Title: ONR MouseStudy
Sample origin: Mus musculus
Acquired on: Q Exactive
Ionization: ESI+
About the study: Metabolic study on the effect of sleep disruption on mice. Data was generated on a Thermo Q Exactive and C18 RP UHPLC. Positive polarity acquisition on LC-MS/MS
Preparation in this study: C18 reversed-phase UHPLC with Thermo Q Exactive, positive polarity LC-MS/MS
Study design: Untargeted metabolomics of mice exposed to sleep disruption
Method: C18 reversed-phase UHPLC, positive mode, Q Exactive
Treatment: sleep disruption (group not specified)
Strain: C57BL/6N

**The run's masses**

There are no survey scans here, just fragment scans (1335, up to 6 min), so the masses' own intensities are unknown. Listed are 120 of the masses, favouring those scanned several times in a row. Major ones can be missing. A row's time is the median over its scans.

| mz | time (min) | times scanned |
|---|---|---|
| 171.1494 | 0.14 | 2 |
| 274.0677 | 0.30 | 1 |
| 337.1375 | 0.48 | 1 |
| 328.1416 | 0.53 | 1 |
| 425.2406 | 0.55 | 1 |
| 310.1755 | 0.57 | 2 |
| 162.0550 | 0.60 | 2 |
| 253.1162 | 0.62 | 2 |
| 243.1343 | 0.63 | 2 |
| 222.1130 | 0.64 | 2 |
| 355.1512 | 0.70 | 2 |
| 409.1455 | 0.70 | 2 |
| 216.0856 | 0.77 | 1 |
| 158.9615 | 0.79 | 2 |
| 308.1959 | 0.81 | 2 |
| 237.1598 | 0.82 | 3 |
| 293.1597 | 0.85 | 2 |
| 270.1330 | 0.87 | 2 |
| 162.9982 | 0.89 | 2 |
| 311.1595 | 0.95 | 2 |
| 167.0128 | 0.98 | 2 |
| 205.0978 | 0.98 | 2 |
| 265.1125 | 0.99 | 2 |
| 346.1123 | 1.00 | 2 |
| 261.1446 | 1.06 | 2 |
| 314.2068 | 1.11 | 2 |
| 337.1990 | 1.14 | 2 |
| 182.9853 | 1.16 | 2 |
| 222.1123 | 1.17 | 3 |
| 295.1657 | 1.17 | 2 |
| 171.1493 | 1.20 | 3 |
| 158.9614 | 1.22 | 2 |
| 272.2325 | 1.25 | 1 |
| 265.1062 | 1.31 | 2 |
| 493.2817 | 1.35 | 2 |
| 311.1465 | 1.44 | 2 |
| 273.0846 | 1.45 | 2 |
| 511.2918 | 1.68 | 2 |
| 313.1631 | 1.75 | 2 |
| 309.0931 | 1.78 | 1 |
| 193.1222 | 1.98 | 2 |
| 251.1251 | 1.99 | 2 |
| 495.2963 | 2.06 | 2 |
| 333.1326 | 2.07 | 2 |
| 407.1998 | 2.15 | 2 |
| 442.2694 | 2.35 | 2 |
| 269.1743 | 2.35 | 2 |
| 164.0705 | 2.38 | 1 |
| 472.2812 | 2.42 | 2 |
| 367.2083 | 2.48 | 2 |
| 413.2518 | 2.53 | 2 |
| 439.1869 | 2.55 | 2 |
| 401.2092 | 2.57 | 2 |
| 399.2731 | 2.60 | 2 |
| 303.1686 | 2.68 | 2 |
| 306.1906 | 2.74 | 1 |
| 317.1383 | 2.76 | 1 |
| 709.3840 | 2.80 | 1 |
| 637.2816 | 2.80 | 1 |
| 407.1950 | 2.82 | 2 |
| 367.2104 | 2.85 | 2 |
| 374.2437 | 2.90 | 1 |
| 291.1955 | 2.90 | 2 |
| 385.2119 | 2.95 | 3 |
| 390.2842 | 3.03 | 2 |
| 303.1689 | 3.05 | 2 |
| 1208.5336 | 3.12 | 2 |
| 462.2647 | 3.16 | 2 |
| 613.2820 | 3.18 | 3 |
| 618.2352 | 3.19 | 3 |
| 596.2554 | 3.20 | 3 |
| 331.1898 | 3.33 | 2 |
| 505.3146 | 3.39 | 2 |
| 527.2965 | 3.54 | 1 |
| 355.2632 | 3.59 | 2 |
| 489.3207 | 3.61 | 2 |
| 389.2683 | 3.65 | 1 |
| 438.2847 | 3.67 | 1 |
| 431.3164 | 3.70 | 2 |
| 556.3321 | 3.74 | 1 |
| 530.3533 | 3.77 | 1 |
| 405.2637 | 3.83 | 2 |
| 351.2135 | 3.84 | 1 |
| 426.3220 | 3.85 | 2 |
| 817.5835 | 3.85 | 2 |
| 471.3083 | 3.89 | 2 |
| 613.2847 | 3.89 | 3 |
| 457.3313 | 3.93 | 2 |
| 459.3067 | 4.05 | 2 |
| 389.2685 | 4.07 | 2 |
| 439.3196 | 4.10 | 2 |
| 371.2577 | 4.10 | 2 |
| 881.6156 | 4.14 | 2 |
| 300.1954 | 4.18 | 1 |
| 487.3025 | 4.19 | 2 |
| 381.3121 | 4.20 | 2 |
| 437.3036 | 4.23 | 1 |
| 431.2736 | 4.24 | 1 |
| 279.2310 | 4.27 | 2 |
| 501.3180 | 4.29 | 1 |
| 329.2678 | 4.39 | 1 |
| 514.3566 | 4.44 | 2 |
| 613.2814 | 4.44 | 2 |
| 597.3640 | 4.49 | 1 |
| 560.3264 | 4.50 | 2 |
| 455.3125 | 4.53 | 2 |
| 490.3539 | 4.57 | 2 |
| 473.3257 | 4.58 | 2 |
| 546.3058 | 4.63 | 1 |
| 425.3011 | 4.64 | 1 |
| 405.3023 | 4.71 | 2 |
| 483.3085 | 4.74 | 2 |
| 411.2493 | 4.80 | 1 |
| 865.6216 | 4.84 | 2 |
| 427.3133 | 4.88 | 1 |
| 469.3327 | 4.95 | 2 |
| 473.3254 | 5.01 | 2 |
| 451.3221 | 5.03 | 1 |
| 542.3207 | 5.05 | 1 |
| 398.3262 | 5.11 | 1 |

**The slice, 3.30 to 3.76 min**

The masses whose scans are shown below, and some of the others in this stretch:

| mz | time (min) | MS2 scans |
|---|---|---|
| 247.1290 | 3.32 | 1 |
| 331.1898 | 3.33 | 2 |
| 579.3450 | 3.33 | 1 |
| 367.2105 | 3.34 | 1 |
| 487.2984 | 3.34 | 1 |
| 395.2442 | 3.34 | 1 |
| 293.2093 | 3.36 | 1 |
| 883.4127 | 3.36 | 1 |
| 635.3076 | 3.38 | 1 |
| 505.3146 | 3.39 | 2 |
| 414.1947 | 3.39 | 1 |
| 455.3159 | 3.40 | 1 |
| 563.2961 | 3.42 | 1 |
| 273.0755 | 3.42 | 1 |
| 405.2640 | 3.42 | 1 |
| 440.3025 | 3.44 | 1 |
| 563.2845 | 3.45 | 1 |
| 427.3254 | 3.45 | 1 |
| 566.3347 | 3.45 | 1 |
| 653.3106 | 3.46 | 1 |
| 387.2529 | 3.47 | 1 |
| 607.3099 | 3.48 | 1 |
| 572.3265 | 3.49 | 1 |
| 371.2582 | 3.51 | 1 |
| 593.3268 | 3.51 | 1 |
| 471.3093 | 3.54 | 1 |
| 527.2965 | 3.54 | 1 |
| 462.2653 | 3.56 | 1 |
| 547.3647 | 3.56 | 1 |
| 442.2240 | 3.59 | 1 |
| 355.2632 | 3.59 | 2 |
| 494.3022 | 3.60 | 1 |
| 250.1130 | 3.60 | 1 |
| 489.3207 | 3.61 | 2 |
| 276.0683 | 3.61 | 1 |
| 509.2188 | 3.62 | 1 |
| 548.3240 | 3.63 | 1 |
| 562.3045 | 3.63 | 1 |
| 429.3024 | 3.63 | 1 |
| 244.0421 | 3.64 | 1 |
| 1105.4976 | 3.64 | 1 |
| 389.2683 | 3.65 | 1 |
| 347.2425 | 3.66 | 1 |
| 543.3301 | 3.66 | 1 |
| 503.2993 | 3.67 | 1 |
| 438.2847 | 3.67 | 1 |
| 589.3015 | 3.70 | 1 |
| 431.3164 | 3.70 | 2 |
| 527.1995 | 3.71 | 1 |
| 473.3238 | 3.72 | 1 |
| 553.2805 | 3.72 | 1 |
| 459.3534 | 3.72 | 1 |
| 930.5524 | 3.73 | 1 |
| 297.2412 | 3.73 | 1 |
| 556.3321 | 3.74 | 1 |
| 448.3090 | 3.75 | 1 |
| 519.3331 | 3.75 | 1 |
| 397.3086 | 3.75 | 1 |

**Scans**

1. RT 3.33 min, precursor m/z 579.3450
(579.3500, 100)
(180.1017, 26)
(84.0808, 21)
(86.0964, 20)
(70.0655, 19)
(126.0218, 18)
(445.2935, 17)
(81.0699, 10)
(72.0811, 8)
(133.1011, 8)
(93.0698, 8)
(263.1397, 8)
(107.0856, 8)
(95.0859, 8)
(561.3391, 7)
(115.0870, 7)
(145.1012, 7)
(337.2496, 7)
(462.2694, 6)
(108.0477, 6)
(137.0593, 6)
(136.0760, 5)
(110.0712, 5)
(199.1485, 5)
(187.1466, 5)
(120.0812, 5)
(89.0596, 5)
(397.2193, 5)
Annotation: By mass alone: 145.1012 C11H13+, 136.0760 C8H10NO+, 120.0812 C8H10N+, 115.0870 C5H11N2O+, 107.0856 C8H11+, 95.0859 C7H11+, 93.0698 C7H9+, 89.0596 C4H9O2+, 86.0964 C5H12N+, 84.0808 C5H10N+, 81.0699 C6H9+, 72.0811 C4H10N+, 70.0655 C4H8N+. Possible markers: 136.0760 (tyrosine immonium), 120.0812 (phenylalanine immonium), 89.0596 (polyethylene glycol unit). No confident formula. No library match.

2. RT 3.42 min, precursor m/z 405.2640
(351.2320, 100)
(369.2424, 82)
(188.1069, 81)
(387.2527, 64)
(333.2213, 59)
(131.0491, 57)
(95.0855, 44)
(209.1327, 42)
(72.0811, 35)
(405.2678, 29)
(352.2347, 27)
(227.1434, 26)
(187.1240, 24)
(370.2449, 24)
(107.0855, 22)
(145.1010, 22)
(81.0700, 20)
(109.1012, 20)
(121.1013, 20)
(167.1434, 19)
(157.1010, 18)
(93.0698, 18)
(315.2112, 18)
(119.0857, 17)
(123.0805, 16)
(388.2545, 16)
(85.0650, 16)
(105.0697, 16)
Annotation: Ion C24H37O5+, likely [M+H]+ of C24H36O5; structure open. (p = 0.78). Class: Steroids and steroid derivatives. A better scan would help confirm this.
Possible structures for C24H36O5 [M+H]+ (probability): 7% 6,7-diketolithocholic acid, CC(CCC(=O)O)C1CCC2C3C(=O)C(=O)C4CC(O)CCC4(C)C3CCC12C | 5% 3alpha-Hydroxy-1,7-dioxo-5beta-cholan-24-oic Acid, CC(CCC(=O)O)C1CCC2C3C(=O)CC4CC(O)CC(=O)C4(C)C3CCC12C | 4% 2beta,3beta-Dihydroxy-6-oxo-5alpha-chol-7-en-24-oic acid, CC(CCC(=O)O)C1CCC2C3=CC(=O)C4CC(O)C(O)CC4(C)C3CCC21C | 84% not listed
Assigned peaks: m/z 405.2678 precursor | m/z 387.2527 C24H35O4+ (H2O lost) | m/z 369.2424 C24H33O3+ (2 H2O lost) | m/z 351.2320 C24H31O2+ (3 H2O lost) | m/z 333.2213 C24H29O+ | m/z 315.2112 C24H27+ | m/z 227.1434 C16H19O+ (C8H18O4 lost) | m/z 209.1327 C16H17+ | m/z 167.1434 C11H19O+ | m/z 157.1010 C12H13+ | m/z 145.1010 C11H13+ | m/z 131.0491 C9H7O+ | m/z 123.0805 C8H11O+ | m/z 119.0857 C9H11+ | m/z 109.1012 C8H13+ | m/z 107.0855 C8H11+ | m/z 105.0697 C8H9+ | m/z 95.0855 C7H11+ | m/z 93.0698 C7H9+ | m/z 85.0650 C5H9O+ | m/z 81.0700 C6H9+

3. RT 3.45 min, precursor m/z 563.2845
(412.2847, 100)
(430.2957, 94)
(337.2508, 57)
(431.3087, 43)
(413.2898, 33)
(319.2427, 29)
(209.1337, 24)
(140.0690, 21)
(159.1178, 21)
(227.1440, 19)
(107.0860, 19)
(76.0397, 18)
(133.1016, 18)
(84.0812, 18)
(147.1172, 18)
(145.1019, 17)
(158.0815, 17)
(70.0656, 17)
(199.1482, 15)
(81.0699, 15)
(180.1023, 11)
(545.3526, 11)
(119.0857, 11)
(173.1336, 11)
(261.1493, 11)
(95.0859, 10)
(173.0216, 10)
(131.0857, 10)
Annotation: By mass alone: 158.0815 C7H12NO3+, 147.1172 C11H15+, 145.1019 C11H13+, 131.0857 C10H11+, 119.0857 C9H11+, 107.0860 C8H11+, 95.0859 C7H11+, 84.0812 C5H10N+, 81.0699 C6H9+, 76.0397 C2H6NO2+, 70.0656 C4H8N+. Possible markers: 84.0812 (lysine or pipecolate immonium), 70.0656 (proline immonium). No confident formula. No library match.

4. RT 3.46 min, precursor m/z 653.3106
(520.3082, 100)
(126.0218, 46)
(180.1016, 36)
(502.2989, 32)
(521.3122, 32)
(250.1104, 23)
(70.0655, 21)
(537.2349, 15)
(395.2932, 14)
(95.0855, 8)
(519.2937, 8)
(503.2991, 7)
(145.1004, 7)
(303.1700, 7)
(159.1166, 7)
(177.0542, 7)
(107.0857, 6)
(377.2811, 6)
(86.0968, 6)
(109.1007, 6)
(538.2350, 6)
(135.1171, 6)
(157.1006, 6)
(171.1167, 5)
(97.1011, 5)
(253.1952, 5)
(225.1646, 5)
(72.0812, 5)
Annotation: By mass alone: 171.1167 C13H15+, 159.1166 C12H15+, 157.1006 C12H13+, 145.1004 C11H13+, 135.1171 C10H15+, 109.1007 C8H13+, 107.0857 C8H11+, 97.1011 C7H13+, 95.0855 C7H11+, 86.0968 C5H12N+, 72.0812 C4H10N+, 70.0655 C4H8N+. Possible markers: 70.0655 (proline immonium). No confident formula. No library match.

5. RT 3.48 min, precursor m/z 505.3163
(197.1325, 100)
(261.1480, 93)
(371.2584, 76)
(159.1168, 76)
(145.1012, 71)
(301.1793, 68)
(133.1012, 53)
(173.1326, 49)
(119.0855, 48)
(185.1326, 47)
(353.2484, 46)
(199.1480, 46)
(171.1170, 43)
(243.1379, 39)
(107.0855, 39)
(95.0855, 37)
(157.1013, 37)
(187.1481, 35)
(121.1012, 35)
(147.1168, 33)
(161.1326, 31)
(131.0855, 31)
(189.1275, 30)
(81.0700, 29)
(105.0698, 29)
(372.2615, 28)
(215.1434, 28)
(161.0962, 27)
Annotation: Ion C29H45O7+, likely [M+H]+ of C29H44O7; structure open. (p = 0.71).
Possible structures for C29H44O7 [M+H]+ (probability): 5% COC(=O)CCC(C)C1CCC2C3C(OC(C)=O)CC4CC(OC(C)=O)CCC4(C)C3CC(=O)C12C | 4% COC(=O)CCC(C)C1CCC2C3C(OC(C)=O)CC4C(OC(C)=O)C(=O)CCC4(C)C3CCC12C | 4% COC(=O)CCC(C)C1CCC2C3CCC4CC(OC(C)=O)CCC4(C)C3C(=O)C(OC(C)=O)C12C | 87% not listed
Assigned peaks: m/z 371.2584 C24H35O3+ (C5H10O4 lost) | m/z 353.2484 C24H33O2+ (C5H12O5 lost) | m/z 301.1793 C19H25O3+ | m/z 261.1480 C16H21O3+ | m/z 243.1379 C16H19O2+ | m/z 215.1434 C15H19O+ | m/z 199.1480 C15H19+ | m/z 197.1325 C15H17+ | m/z 189.1275 C13H17O+ | m/z 187.1481 C14H19+ | m/z 185.1326 C14H17+ | m/z 173.1326 C13H17+ | m/z 171.1170 C13H15+ | m/z 161.1326 C12H17+ | m/z 161.0962 C11H13O+ | m/z 159.1168 C12H15+ | m/z 157.1013 C12H13+ | m/z 147.1168 C11H15+ | m/z 145.1012 C11H13+ | m/z 131.0855 C10H11+ | m/z 119.0855 C9H11+ | m/z 107.0855 C8H11+ | m/z 105.0698 C8H9+ | m/z 95.0855 C7H11+ | m/z 81.0700 C6H9+

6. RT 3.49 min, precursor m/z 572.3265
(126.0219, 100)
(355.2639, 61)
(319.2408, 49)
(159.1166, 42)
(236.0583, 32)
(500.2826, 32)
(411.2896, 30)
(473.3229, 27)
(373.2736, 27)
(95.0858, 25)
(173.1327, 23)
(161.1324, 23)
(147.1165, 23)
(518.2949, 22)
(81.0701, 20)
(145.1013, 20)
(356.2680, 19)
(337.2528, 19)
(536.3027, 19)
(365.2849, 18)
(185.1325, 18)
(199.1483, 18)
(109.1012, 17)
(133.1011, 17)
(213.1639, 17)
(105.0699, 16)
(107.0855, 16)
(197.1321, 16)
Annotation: Ion C29H50NO8S+, likely [M+H]+ of C29H49NO8S; structure open. (p = 0.73). Class: Steroids and steroid derivatives.
Assigned peaks: m/z 536.3027 C29H46NO6S+ (2 H2O lost) | m/z 518.2949 C29H44NO5S+ (3 H2O lost) | m/z 500.2826 C29H42NO4S+ | m/z 411.2896 C27H39O3+ | m/z 373.2736 C24H37O3+ (C5H13NO5S lost) | m/z 365.2849 C26H37O+ | m/z 355.2639 C24H35O2+ | m/z 236.0583 C8H14NO5S+ | m/z 213.1639 C16H21+ | m/z 199.1483 C15H19+ | m/z 197.1321 C15H17+ | m/z 185.1325 C14H17+ | m/z 173.1327 C13H17+ | m/z 161.1324 C12H17+ | m/z 159.1166 C12H15+ | m/z 147.1165 C11H15+ | m/z 145.1013 C11H13+ | m/z 126.0219 C2H8NO3S+ | m/z 109.1012 C8H13+ | m/z 107.0855 C8H11+ | m/z 105.0699 C8H9+ | m/z 95.0858 C7H11+ | m/z 81.0701 C6H9+

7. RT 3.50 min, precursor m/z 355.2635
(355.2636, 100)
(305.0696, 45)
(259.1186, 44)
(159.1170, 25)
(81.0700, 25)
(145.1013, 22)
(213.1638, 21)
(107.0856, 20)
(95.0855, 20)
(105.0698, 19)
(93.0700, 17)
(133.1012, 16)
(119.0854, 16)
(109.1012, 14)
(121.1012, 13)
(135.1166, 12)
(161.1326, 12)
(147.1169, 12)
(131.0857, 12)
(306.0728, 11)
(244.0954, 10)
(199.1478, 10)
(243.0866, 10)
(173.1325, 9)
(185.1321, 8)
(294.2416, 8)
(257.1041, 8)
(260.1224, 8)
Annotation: Tentative composition C24H35O2+. (p = 0.76).
Assigned peaks: m/z 355.2636 precursor | m/z 213.1638 C16H21+ (C8H14O2 lost) | m/z 199.1478 C15H19+ (C9H16O2 lost) | m/z 185.1321 C14H17+ (C10H18O2 lost) | m/z 173.1325 C13H17+ (C11H18O2 lost) | m/z 161.1326 C12H17+ (C12H18O2 lost) | m/z 159.1170 C12H15+ (C12H20O2 lost) | m/z 147.1169 C11H15+ | m/z 145.1013 C11H13+ | m/z 135.1166 C10H15+ | m/z 131.0857 C10H11+ | m/z 119.0854 C9H11+ | m/z 109.1012 C8H13+ | m/z 107.0856 C8H11+ | m/z 105.0698 C8H9+ | m/z 95.0855 C7H11+ | m/z 93.0700 C7H9+ | m/z 81.0700 C6H9+

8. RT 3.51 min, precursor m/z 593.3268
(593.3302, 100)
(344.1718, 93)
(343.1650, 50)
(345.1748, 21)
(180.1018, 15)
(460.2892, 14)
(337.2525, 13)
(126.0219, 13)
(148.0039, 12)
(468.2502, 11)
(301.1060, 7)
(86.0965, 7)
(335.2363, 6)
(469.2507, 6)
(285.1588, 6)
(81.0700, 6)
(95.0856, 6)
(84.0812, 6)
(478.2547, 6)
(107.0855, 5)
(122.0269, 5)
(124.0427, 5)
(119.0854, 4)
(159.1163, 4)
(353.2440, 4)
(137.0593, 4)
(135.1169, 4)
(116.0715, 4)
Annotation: By mass alone: 107.0855 C8H11+, 95.0856 C7H11+, 86.0965 C5H12N+, 84.0812 C5H10N+, 81.0700 C6H9+. No confident formula. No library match.

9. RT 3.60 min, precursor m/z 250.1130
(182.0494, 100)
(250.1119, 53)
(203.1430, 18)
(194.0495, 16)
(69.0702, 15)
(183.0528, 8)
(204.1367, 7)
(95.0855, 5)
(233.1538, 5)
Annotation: [M+H]+ of C11H15N5S; best candidate, uncertain: N-(3-methylbut-2-enyl)-2-methylsulfanyl-7H-purin-6-amine, CSc1nc(NCC=C(C)C)c2[nH]cnc2n1. (p = 0.65). Class: Imidazopyrimidines.
Possible structures for C11H15N5S [M+H]+ (probability): 65% N-(3-methylbut-2-enyl)-2-methylsulfanyl-7H-purin-6-amine, CSc1nc(NCC=C(C)C)c2[nH]cnc2n1 | 35% not listed
Assigned peaks: m/z 250.1119 precursor | m/z 194.0495 C7H8N5S+ (C4H8 lost) | m/z 182.0494 C6H8N5S+ (C5H8 lost) | m/z 95.0855 C7H11+ (C4H5N5S lost) | m/z 69.0702 C5H9+ (C6H7N5S lost)

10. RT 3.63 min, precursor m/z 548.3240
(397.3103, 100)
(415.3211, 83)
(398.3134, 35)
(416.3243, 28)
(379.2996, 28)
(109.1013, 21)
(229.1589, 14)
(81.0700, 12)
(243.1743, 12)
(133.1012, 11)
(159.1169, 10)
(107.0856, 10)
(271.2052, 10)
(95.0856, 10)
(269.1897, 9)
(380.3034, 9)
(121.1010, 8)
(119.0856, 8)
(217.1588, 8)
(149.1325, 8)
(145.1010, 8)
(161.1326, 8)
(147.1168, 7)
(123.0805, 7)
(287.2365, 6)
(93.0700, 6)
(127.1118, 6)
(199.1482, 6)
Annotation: Tentative composition C27H50NO8S+.

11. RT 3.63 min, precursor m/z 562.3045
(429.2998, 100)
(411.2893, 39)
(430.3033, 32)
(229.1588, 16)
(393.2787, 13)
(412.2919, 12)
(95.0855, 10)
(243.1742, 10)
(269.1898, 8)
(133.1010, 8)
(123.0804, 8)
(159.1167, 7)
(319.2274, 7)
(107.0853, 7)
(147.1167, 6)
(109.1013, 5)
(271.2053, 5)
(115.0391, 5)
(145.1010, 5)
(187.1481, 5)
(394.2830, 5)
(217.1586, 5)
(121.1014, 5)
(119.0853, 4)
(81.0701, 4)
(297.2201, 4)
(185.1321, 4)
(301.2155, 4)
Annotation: Ion C27H48NO9S+, likely [M+NH4]+ of C27H44O9S; structure open.

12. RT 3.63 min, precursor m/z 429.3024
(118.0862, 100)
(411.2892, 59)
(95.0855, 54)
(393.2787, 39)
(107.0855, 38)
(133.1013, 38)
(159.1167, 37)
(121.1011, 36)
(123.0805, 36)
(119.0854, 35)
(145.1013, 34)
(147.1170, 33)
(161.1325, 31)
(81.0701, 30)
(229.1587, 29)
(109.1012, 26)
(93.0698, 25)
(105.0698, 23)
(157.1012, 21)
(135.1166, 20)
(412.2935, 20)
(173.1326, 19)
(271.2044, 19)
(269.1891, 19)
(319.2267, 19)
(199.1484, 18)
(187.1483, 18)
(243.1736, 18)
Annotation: By mass alone: 173.1326 C13H17+, 161.1325 C12H17+, 159.1167 C12H15+, 157.1012 C12H13+, 147.1170 C11H15+, 145.1013 C11H13+, 135.1166 C10H15+, 119.0854 C9H11+, 118.0862 C5H12NO2+, 109.1012 C8H13+, 107.0855 C8H11+, 105.0698 C8H9+, 95.0855 C7H11+, 93.0698 C7H9+, 81.0701 C6H9+. No confident formula. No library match.

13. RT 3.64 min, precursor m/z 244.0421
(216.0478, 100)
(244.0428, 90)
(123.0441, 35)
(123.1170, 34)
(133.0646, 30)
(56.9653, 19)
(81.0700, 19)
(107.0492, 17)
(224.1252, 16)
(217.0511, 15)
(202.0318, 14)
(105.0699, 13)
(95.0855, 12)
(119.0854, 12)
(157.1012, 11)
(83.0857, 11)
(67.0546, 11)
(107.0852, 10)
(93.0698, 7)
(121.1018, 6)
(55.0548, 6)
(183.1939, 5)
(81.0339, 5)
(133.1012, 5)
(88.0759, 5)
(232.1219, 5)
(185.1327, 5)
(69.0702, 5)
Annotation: Tentative composition C13H10NO2S+. A better scan would help confirm this.

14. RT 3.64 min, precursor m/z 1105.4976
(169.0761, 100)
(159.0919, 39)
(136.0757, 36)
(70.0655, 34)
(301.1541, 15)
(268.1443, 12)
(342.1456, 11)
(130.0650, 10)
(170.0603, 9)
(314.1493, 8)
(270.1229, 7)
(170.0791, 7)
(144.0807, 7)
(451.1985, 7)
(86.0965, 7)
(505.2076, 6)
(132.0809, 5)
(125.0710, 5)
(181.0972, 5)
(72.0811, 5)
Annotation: By mass alone: 159.0919 C10H11N2+, 144.0807 C10H10N+, 132.0809 C9H10N+, 130.0650 C9H8N+, 86.0965 C5H12N+, 70.0655 C4H8N+. Possible markers: 159.0919 (tryptophan immonium), 70.0655 (proline immonium). No confident formula. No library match.

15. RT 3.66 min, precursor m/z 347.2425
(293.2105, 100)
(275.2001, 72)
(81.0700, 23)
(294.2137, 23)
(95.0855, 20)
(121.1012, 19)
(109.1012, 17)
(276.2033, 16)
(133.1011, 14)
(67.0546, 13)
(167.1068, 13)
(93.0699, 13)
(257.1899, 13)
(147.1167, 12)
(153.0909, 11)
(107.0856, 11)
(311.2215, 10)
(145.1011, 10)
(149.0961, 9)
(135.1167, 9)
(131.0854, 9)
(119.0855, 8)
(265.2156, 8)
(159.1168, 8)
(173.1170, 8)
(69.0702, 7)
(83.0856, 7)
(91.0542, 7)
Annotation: Ion C18H35O6+, likely [M+H]+ of C18H34O6; structure open. (p = 1.00).
Assigned peaks: m/z 311.2215 C18H31O4+ (2 H2O lost) | m/z 293.2105 C18H29O3+ (3 H2O lost) | m/z 275.2001 C18H27O2+ | m/z 265.2156 C17H29O2+ | m/z 257.1899 C18H25O+ | m/z 173.1170 C9H17O3+ (C9H18O3 lost) | m/z 167.1068 C10H15O2+ | m/z 159.1168 C12H15+ | m/z 153.0909 C9H13O2+ | m/z 149.0961 C10H13O+ | m/z 147.1167 C11H15+ | m/z 145.1011 C11H13+ | m/z 135.1167 C10H15+ | m/z 131.0854 C10H11+ | m/z 119.0855 C9H11+ | m/z 109.1012 C8H13+ | m/z 107.0856 C8H11+ | m/z 95.0855 C7H11+ | m/z 93.0699 C7H9+ | m/z 91.0542 C7H7+ | m/z 83.0856 C6H11+ | m/z 81.0700 C6H9+ | m/z 69.0702 C5H9+ | m/z 67.0546 C5H7+

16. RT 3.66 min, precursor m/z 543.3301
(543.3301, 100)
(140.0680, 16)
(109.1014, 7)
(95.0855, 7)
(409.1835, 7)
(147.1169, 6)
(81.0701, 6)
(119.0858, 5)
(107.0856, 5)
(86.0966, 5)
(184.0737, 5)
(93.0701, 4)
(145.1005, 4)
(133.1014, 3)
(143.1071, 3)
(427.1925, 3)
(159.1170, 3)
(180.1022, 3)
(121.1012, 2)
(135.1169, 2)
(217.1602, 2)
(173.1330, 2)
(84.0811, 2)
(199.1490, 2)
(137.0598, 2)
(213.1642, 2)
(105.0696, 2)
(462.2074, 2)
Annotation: By mass alone: 173.1330 C13H17+, 159.1170 C12H15+, 147.1169 C11H15+, 145.1005 C11H13+, 143.1071 C8H15O2+, 135.1169 C10H15+, 119.0858 C9H11+, 109.1014 C8H13+, 107.0856 C8H11+, 105.0696 C8H9+, 95.0855 C7H11+, 93.0701 C7H9+, 86.0966 C5H12N+, 84.0811 C5H10N+, 81.0701 C6H9+. No confident formula. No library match.

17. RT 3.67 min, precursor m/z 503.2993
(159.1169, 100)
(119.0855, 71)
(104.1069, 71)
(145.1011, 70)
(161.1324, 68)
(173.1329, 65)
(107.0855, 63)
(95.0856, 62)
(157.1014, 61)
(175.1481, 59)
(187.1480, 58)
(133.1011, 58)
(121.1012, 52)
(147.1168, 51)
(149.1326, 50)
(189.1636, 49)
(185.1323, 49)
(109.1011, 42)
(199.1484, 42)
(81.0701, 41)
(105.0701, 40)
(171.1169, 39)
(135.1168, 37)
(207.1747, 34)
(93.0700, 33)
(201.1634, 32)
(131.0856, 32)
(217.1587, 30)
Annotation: Ion formula C29H43O7+; adduct and structure open. A better scan would help confirm this. (p = 0.94).
Assigned peaks: m/z 217.1587 C15H21O+ | m/z 207.1747 C14H23O+ | m/z 201.1634 C15H21+ | m/z 199.1484 C15H19+ | m/z 189.1636 C14H21+ | m/z 187.1480 C14H19+ | m/z 185.1323 C14H17+ | m/z 175.1481 C13H19+ | m/z 173.1329 C13H17+ | m/z 171.1169 C13H15+ | m/z 161.1324 C12H17+ | m/z 159.1169 C12H15+ | m/z 157.1014 C12H13+ | m/z 149.1326 C11H17+ | m/z 147.1168 C11H15+ | m/z 145.1011 C11H13+ | m/z 135.1168 C10H15+ | m/z 131.0856 C10H11+ | m/z 119.0855 C9H11+ | m/z 109.1011 C8H13+ | m/z 107.0855 C8H11+ | m/z 105.0701 C8H9+ | m/z 95.0856 C7H11+ | m/z 93.0700 C7H9+ | m/z 81.0701 C6H9+

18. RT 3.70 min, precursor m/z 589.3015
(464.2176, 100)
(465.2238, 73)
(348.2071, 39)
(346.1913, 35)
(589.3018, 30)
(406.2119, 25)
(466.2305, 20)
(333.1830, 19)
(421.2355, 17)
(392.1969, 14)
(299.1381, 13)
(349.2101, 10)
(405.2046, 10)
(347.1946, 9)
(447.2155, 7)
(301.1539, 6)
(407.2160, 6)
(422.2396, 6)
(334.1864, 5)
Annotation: Ion C33H41N4O6+, likely [M+H]+ of C33H40N4O6; structure open. (p = 0.83). Class: Tetrapyrroles and derivatives.
Possible structures for C33H40N4O6 [M+H]+ (probability): 10% CC=C1C(=CC2=NC(=Cc3[nH]c(CC4NC(=O)C(CC)=C4C)c(C)c3CCC(=O)O)C(CCC(=O)O)=C2C)NC(=O)C1C (in silico) | 90% not listed
Assigned peaks: m/z 589.3018 precursor | m/z 465.2238 C26H31N3O5+• | m/z 464.2176 C26H30N3O5+ (C7H11NO lost) | m/z 447.2155 C28H31O5+ (C5H10N4O lost) | m/z 406.2119 C24H28N3O3+ (C9H13NO3 lost) | m/z 392.1969 C23H26N3O3+ (C10H15NO3 lost) | m/z 348.2071 C22H26N3O+ | m/z 346.1913 C22H24N3O+ | m/z 301.1539 C17H21N2O3+ | m/z 299.1381 C17H19N2O3+

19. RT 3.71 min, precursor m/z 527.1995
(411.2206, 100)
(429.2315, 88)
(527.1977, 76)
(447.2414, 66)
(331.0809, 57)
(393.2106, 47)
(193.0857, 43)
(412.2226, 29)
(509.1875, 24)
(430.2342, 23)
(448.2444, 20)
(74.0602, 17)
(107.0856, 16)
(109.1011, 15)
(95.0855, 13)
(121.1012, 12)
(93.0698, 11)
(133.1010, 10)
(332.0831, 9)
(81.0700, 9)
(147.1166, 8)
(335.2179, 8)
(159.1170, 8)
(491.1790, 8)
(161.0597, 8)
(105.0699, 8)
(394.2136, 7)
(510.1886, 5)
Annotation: Precursor loses H2O to 509.1875, SO3 to 447.2414. By mass alone: 159.1170 C12H15+, 147.1166 C11H15+, 109.1011 C8H13+, 107.0856 C8H11+, 105.0699 C8H9+, 95.0855 C7H11+, 93.0698 C7H9+, 81.0700 C6H9+, 74.0602 C3H8NO+. Candidate ion formulas, none certain: C23H35N4O6S2+, score 0.08. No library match.

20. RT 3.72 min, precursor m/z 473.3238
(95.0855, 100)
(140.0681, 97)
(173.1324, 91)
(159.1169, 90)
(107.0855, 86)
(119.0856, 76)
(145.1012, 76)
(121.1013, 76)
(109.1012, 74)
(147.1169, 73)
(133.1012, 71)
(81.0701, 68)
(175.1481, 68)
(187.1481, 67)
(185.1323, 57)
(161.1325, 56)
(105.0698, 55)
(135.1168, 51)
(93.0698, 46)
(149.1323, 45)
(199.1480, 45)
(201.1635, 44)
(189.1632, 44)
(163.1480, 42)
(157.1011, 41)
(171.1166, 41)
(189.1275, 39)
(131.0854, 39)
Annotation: Tentative composition C29H45O5+. (p = 0.78).
Assigned peaks: m/z 201.1635 C15H21+ | m/z 199.1480 C15H19+ | m/z 189.1632 C14H21+ | m/z 189.1275 C13H17O+ | m/z 187.1481 C14H19+ | m/z 185.1323 C14H17+ | m/z 175.1481 C13H19+ | m/z 173.1324 C13H17+ | m/z 171.1166 C13H15+ | m/z 163.1480 C12H19+ | m/z 161.1325 C12H17+ | m/z 159.1169 C12H15+ | m/z 157.1011 C12H13+ | m/z 149.1323 C11H17+ | m/z 147.1169 C11H15+ | m/z 145.1012 C11H13+ | m/z 135.1168 C10H15+ | m/z 131.0854 C10H11+ | m/z 119.0856 C9H11+ | m/z 109.1012 C8H13+ | m/z 107.0855 C8H11+ | m/z 105.0698 C8H9+ | m/z 95.0855 C7H11+ | m/z 93.0698 C7H9+ | m/z 81.0701 C6H9+

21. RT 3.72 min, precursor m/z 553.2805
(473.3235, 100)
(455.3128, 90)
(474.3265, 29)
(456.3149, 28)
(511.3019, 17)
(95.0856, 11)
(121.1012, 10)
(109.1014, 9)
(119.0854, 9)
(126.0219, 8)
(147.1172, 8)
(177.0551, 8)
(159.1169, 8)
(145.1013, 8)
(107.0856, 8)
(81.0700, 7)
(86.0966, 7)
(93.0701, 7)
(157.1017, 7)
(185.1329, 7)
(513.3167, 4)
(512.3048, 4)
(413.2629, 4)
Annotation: Ion C27H46NaO8S+, likely [M+Na]+ of C27H46O8S; structure open. (p = 0.94). Class: Steroids and steroid derivatives.
Assigned peaks: m/z 473.3235 C27H46NaO5+ (SO3 lost) | m/z 455.3128 C27H44NaO4+ (H2O4S lost) | m/z 185.1329 C14H17+ | m/z 177.0551 C10H9O3+ | m/z 159.1169 C12H15+ | m/z 157.1017 C12H13+ | m/z 147.1172 C11H15+ | m/z 145.1013 C11H13+ | m/z 119.0854 C9H11+ | m/z 109.1014 C8H13+ | m/z 107.0856 C8H11+ | m/z 95.0856 C7H11+ | m/z 93.0701 C7H9+ | m/z 81.0700 C6H9+

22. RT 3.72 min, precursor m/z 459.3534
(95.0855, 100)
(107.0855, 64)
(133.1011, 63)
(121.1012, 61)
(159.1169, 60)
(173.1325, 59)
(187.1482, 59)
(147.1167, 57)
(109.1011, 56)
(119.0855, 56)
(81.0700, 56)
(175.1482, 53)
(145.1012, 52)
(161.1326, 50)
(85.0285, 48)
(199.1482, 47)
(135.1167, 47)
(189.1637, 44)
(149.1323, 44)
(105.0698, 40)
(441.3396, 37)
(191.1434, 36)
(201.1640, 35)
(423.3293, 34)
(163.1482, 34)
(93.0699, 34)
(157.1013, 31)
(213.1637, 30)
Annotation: By mass alone: 173.1325 C13H17+, 163.1482 C12H19+, 161.1326 C12H17+, 159.1169 C12H15+, 157.1013 C12H13+, 149.1323 C11H17+, 147.1167 C11H15+, 145.1012 C11H13+, 135.1167 C10H15+, 119.0855 C9H11+, 109.1011 C8H13+, 107.0855 C8H11+, 105.0698 C8H9+, 95.0855 C7H11+, 93.0699 C7H9+, 85.0285 C4H5O2+, 81.0700 C6H9+. No confident formula. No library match.

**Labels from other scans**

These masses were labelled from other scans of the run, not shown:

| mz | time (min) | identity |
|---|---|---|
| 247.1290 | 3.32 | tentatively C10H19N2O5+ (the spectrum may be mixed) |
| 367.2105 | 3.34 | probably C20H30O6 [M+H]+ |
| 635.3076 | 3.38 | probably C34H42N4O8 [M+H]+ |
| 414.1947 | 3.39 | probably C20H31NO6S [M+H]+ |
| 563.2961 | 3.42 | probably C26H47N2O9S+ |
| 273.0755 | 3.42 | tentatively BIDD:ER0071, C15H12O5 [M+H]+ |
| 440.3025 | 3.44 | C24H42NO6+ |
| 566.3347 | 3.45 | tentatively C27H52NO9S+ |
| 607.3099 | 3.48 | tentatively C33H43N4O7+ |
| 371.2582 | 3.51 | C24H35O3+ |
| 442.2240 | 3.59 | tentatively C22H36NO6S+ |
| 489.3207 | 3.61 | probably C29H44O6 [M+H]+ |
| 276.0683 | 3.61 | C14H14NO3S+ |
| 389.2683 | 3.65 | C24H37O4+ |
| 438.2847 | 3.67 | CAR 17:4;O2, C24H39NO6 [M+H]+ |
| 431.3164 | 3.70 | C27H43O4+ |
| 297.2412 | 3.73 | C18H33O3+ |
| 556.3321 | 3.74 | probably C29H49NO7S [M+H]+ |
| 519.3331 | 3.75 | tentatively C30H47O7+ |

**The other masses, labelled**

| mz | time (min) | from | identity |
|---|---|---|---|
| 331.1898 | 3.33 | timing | probably [M+H-2H2O]+ of the molecule that gives 367.2105 (C20H30O6) |
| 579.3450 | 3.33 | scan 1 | unknown |
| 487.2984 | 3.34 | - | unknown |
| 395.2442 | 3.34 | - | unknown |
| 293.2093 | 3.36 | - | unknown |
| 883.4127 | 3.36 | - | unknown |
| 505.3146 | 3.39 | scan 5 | probably C29H44O7 [M+H]+ |
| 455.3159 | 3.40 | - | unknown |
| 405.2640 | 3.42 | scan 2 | probably C24H36O5 [M+H]+ |
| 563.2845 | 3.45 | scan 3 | unknown |
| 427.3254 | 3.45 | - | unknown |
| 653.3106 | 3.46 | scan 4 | unknown |
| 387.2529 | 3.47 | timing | probably [M+H-H2O]+ of the molecule that gives 405.2640 (C24H36O5) |
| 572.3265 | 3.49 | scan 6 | probably C29H49NO8S [M+H]+ |
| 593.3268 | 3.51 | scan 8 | unknown |
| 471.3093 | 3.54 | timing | probably [M+H-H2O]+ of the molecule that gives 489.3207 (C29H44O6) |
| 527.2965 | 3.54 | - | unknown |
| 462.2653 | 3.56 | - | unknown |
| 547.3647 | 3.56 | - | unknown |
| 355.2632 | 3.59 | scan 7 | tentatively C24H35O2+ |
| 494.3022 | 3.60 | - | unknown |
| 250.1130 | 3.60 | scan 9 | tentatively N-(3-methylbut-2-enyl)-2-methylsulfanyl-7H-purin-6-amine, C11H15N5S [M+H]+ |
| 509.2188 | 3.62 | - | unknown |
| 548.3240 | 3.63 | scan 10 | tentatively C27H50NO8S+ |
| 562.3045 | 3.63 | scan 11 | probably C27H44O9S [M+NH4]+ |
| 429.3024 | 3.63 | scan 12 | unknown |
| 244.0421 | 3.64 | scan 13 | tentatively C13H10NO2S+ |
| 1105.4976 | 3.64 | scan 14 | unknown |
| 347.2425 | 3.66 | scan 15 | probably C18H34O6 [M+H]+ |
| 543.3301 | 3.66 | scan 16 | unknown |
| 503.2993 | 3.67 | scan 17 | probably C29H43O7+ |
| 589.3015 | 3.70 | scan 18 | probably C33H40N4O6 [M+H]+ |
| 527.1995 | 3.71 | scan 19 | unknown |
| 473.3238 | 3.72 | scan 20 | tentatively C29H45O5+ |
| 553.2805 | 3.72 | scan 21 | probably C27H46O8S [M+Na]+ |
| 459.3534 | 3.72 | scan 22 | unknown |
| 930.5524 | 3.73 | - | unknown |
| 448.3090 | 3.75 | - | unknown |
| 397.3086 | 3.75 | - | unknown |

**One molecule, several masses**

- At 3.34 min, 2 masses probably come from one molecule, C20H30O6: 367.2105 [M+H]+ and 331.1898 [M+H-2H2O]+.
- At 3.42 min, 2 masses probably come from one molecule, C24H36O5: 405.2640 [M+H]+ and 387.2529 [M+H-H2O]+.
- At 3.61 min, 2 masses probably come from one molecule, C29H44O6: 489.3207 [M+H]+ and 471.3093 [M+H-H2O]+.